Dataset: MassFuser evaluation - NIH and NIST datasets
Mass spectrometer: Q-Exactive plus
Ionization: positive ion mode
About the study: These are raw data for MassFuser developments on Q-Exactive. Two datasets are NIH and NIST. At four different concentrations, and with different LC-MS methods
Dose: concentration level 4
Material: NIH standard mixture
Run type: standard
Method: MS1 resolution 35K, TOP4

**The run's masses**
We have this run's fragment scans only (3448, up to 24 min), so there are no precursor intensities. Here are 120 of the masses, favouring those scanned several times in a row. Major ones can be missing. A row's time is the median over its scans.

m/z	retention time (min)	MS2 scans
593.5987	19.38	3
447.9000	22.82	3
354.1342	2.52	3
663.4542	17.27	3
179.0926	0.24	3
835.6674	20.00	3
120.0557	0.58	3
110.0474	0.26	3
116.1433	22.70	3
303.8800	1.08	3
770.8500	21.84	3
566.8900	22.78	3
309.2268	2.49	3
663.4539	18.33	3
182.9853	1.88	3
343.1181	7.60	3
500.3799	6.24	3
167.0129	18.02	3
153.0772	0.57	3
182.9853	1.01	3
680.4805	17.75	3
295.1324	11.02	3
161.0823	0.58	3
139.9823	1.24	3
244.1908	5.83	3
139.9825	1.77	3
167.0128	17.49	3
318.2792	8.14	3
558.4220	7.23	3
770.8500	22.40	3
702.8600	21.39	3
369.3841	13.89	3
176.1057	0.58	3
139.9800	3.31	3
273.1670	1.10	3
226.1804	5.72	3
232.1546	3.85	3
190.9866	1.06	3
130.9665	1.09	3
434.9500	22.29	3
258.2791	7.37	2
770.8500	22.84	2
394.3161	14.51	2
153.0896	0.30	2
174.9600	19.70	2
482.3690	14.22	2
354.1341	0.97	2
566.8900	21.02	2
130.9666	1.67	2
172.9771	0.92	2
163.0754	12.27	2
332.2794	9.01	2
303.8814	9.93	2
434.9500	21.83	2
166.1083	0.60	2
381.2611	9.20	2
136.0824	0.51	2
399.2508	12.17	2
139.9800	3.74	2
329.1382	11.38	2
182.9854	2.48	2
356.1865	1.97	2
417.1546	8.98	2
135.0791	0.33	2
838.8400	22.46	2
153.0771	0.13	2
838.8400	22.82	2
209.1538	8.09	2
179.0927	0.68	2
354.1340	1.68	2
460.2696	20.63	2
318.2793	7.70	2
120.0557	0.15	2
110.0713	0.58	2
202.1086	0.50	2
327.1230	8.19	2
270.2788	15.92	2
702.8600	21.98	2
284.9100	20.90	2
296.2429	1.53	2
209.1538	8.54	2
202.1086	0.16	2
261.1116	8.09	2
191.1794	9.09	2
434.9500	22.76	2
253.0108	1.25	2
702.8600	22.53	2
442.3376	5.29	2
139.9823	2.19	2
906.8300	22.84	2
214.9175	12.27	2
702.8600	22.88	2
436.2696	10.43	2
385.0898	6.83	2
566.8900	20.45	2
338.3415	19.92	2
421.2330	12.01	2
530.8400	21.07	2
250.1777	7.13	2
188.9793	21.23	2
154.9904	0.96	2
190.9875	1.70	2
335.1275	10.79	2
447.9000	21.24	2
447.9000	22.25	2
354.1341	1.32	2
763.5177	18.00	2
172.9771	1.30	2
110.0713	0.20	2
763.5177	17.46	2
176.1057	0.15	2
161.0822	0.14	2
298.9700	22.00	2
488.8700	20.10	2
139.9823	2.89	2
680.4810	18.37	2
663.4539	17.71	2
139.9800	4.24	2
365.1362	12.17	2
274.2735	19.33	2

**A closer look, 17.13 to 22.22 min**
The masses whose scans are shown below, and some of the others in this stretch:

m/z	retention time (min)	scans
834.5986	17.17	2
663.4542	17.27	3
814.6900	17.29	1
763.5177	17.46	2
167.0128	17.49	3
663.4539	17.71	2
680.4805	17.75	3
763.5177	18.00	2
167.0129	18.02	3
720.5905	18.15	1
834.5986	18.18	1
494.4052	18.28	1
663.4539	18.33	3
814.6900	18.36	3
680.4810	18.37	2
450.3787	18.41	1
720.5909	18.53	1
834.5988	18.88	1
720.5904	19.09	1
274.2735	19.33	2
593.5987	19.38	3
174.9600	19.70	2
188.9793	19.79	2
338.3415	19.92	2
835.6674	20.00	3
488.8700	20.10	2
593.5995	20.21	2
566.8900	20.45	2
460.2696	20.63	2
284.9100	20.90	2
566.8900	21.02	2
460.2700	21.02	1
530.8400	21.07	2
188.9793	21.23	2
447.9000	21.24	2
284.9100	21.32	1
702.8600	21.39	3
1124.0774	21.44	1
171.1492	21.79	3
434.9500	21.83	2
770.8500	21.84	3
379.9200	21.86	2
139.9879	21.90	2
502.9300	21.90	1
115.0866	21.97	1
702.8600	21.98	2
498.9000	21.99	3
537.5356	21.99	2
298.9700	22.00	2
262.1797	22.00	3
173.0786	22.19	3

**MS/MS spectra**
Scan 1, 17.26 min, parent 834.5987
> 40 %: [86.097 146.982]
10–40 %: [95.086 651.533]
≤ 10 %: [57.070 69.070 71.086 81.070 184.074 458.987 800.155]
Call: Best ion formula, uncertain: C46H86NNaO8P+. Estimated probability 0.63. Likely class: Glycerophospholipids.
Peak formulas, by exact mass:
- 81.070 = C6H9+
- 86.097 = C5H12N+
- 95.086 = C7H11+
- 146.982 = C2H5NaO4P+

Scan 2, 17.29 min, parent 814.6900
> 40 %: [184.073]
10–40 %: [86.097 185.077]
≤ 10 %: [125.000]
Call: Lipid SM 42:2;O2 (C47H93N2O6P, [M+H]+); chains and positions are not fixed. What was isolated is the M+1 isotope of that ion. Estimated probability 0.92.

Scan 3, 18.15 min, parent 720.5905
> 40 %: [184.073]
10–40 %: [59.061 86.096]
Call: Level 3: PC O-32:0 | C40H82NO7P | [M+H]+.
Peak formulas, by exact mass:
- 86.096 = C5H12N+
- 184.073 = C5H15NO4P+

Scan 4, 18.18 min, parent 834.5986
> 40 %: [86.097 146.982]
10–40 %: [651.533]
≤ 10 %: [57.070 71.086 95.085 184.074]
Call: Best ion formula, uncertain: C46H86NNaO8P+. Estimated probability 0.63. Likely class: Glycerophospholipids.
Peak formulas, by exact mass:
- 71.086 = C5H11+
- 86.097 = C5H12N+
- 95.085 = C7H11+
- 146.982 = C2H5NaO4P+

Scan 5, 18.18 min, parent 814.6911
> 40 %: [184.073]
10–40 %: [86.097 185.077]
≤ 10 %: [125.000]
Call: Lipid SM 42:2;O2 (C47H93N2O6P, [M+H]+); chains and positions are not fixed. What was isolated is the M+1 isotope of that ion. Estimated probability 0.93.

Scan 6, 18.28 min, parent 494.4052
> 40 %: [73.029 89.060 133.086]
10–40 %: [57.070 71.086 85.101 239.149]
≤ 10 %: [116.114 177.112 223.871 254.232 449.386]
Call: Likely formula C26H52O7 ([M+NH4]+, ion C26H56NO7+). Estimated probability 0.91. Likely class: Carboxylic acids and derivatives.
Peak formulas, by exact mass:
- 57.070 = C4H9+
- 71.086 = C5H11+
- 73.029 = C3H5O2+
- 85.101 = C6H13+
- 239.149 = C10H23O6+
Structure candidates for C26H52O7 [M+NH4]+, most likely first:
- CCCCCCCCCCCCCCCOCCOCCOCCOCCOCCOC=O (in silico) (0.09)
- CCCCCCCCCCCCCCCC(=O)OCCOCCOCCOCCOCCO (0.05)
- none of these (0.86)

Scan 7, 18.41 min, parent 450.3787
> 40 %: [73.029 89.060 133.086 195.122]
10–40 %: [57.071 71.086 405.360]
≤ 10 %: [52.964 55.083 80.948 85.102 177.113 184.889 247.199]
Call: Likely formula C24H48O6 ([M+NH4]+, ion C24H52NO6+). Estimated probability 0.97. Likely class: Carboxylic acids and derivatives.
Peak formulas, by exact mass:
- 57.071 = C4H9+
- 71.086 = C5H11+
- 73.029 = C3H5O2+
- 85.102 = C6H13+
- 195.122 = C8H19O5+
Structure candidates for C24H48O6 [M+NH4]+, most likely first:
- CCCCCCCCCCCCCCCOCCOCCOCCOCCOC=O (in silico) (0.20)
- none of these (0.80)

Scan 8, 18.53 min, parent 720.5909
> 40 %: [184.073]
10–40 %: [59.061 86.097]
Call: Lipid: PC O-32:0 (C40H82NO7P, [M+H]+).
Peak formulas, by exact mass:
- 86.097 = C5H12N+
- 184.073 = C5H15NO4P+

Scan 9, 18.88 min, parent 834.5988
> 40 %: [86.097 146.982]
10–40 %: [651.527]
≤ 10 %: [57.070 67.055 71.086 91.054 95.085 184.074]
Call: Likely formula C46H86NO8P ([M+Na]+, ion C46H86NNaO8P+). Estimated probability 0.81. Likely class: Glycerophospholipids.
Peak formulas, by exact mass:
- 86.097 = C5H12N+
- 95.085 = C7H11+
- 146.982 = C2H5NaO4P+

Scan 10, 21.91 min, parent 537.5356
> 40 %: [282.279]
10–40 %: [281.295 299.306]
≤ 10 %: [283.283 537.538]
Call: Tentatively N-[2-(hexadecanoylamino)ethyl]hexadecanamide, CCCCCCCCCCCCCCCC(=O)NCCNC(=O)CCCCCCCCCCCCCCC or a related isomer (C34H68N2O2, [M+H]+). Estimated probability 0.68. Likely class: Fatty Acyls.
Peak formulas, by exact mass:
- 281.295 = C18H37N2+
- 282.279 = C18H36NO+
- 299.306 = C18H39N2O+
- 537.538 = C34H69N2O2+ (precursor)

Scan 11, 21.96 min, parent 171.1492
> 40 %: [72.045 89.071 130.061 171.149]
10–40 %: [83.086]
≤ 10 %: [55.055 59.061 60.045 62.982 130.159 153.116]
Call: Tentatively 3-Cyclohexyl-1,1-dimethylurea, CN(C)C(=O)NC1CCCCC1 (C9H18N2O, [M+H]+). Estimated probability 0.52.
Peak formulas, by exact mass:
- 55.055 = C4H7+
- 59.061 = C2H7N2+
- 60.045 = C2H6NO+
- 72.045 = C3H6NO+ (C6H13N lost)
- 83.086 = C6H11+ (C3H8N2O lost)
- 89.071 = C3H9N2O+ (C6H10 lost)
- 171.149 = C9H19N2O+ (precursor)
Structure candidates for C9H18N2O [M+H]+, most likely first:
- 3-Cyclohexyl-1,1-dimethylurea, CN(C)C(=O)NC1CCCCC1 (0.52)
- none of these (0.48)

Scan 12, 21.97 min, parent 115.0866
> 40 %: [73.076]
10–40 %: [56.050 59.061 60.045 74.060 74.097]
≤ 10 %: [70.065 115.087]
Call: Likely formula C5H10N2O ([M+H]+, ion C5H11N2O+). Estimated probability 0.89.
Peak formulas, by exact mass:
- 56.050 = C3H6N+ (C2H5NO lost)
- 59.061 = C2H7N2+ (C3H4O lost)
- 60.045 = C2H6NO+ (C3H5N lost)
- 70.065 = C4H8N+ (CH3NO lost)
- 73.076 = C3H9N2+ (C2H2O lost)
- 74.060 = C3H8NO+ (C2H3N lost)
- 115.087 = C5H11N2O+ (precursor)
Structure candidates for C5H10N2O [M+H]+, most likely first:
- N-(1-aminopropylidene)acetamide, CCC(N)=NC(C)=O (0.12)
- N-ethanimidoyl-N-methylacetamide, CC(=N)N(C)C(C)=O (0.05)
- none of these (0.83)

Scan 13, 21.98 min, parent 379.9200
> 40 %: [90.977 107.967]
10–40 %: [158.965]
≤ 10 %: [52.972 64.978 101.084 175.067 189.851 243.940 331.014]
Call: Likely inorganic or metal-containing ion. Estimated probability 0.80.

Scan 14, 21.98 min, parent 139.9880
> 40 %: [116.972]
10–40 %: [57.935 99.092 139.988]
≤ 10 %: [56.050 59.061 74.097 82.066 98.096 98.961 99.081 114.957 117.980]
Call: Probably not a sample metabolite as such: nickel adduct ion, NiC4H6N2+. Estimated probability 0.60.

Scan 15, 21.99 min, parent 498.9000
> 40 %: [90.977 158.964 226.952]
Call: Likely salt cluster ion. Estimated probability 0.96.

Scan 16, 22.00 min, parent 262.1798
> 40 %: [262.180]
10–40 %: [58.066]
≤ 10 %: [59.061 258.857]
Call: Composition C16H24NO2+; not identified further. A better scan would help confirm this. Estimated probability 0.93.
Peak formulas, by exact mass:
- 58.066 = C3H8N+
- 262.180 = C16H24NO2+ (precursor)
Structure candidates, most likely first:
- Axomadol, COc1cccc(C2(O)CC(O)CCC2CN(C)C)c1 as [M+H-H2O]+ (0.28)
- Cc1cccc(C2(O)CCC(=O)CC2CN(C)C)c1 as [M+H]+ (0.03)
- none of these (0.69)

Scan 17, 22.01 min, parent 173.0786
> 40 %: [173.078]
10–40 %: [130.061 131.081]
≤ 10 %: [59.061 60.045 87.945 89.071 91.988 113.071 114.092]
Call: No confident match or formula.

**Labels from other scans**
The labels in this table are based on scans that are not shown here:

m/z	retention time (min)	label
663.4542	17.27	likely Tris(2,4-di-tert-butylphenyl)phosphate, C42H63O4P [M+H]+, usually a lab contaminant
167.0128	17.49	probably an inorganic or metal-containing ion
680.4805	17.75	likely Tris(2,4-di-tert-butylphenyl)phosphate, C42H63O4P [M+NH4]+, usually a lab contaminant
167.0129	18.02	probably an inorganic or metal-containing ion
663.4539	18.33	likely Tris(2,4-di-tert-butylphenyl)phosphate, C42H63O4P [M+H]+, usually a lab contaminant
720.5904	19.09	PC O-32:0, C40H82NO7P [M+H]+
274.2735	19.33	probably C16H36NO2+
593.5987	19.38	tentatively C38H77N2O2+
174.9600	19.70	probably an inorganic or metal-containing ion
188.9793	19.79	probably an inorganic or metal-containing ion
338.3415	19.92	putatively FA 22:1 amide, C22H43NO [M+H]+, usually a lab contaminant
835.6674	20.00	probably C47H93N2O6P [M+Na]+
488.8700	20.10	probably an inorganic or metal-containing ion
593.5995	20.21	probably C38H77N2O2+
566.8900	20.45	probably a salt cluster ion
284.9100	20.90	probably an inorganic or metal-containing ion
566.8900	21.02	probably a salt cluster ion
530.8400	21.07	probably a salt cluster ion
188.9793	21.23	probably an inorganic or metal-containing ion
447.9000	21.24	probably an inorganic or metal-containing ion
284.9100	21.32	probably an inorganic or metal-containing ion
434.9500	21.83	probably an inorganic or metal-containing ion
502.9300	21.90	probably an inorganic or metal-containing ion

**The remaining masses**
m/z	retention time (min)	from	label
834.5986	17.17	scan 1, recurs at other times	tentatively C46H86NNaO8P+ (perhaps background, or a peak's tail)
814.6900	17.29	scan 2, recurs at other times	perhaps an isotope peak of C47H94N2O6P+ (perhaps background, or a peak's tail)
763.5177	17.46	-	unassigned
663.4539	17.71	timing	probably [M+H]+ of the molecule that gives 680.4805 (likely Tris(2,4-di-tert-butylphenyl)phosphate), usually a lab contaminant
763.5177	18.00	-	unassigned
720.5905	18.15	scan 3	PC O-32:0, C40H82NO7P [M+H]+
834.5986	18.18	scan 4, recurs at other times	tentatively C46H86NNaO8P+ (perhaps background, or a peak's tail)
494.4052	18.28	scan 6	probably C26H52O7 [M+NH4]+
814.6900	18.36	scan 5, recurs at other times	perhaps an isotope peak of C47H94N2O6P+ (perhaps background, or a peak's tail)
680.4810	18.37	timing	probably [M+NH4]+ of the molecule that gives 663.4539 (likely Tris(2,4-di-tert-butylphenyl)phosphate), usually a lab contaminant
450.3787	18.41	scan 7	probably C24H48O6 [M+NH4]+
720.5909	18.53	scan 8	PC O-32:0, C40H82NO7P [M+H]+
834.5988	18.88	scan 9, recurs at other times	probably C46H86NO8P [M+Na]+ (perhaps background, or a peak's tail)
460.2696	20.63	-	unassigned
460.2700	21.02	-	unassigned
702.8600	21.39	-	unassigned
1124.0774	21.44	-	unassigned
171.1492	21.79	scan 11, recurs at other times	tentatively 3-Cyclohexyl-1,1-dimethylurea, C9H18N2O [M+H]+ (perhaps background, or a peak's tail)
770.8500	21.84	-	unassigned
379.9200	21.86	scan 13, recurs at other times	probably an inorganic or metal-containing ion (perhaps background, or a peak's tail)
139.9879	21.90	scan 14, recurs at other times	probably a nickel adduct ion (perhaps background, or a peak's tail)
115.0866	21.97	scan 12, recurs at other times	probably C5H10N2O [M+H]+ (perhaps background, or a peak's tail)
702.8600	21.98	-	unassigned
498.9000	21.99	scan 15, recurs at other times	probably a salt cluster ion (perhaps background, or a peak's tail)
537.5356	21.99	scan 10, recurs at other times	tentatively N-[2-(hexadecanoylamino)ethyl]hexadecanamide or an isomer, C34H68N2O2 [M+H]+, usually a lab contaminant (perhaps background, or a peak's tail)
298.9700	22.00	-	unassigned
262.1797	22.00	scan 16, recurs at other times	probably C16H24NO2+ (perhaps background, or a peak's tail)
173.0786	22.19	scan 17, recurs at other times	unassigned (perhaps background, or a peak's tail)

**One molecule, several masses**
- At 17.75 min, 2 masses probably come from one molecule, likely Tris(2,4-di-tert-butylphenyl)phosphate (C42H63O4P), usually a lab contaminant: 680.4805 [M+NH4]+ and 663.4539 [M+H]+.
- At 18.33 min, 2 masses probably come from one molecule, likely Tris(2,4-di-tert-butylphenyl)phosphate (C42H63O4P), usually a lab contaminant: 663.4539 [M+H]+ and 680.4810 [M+NH4]+.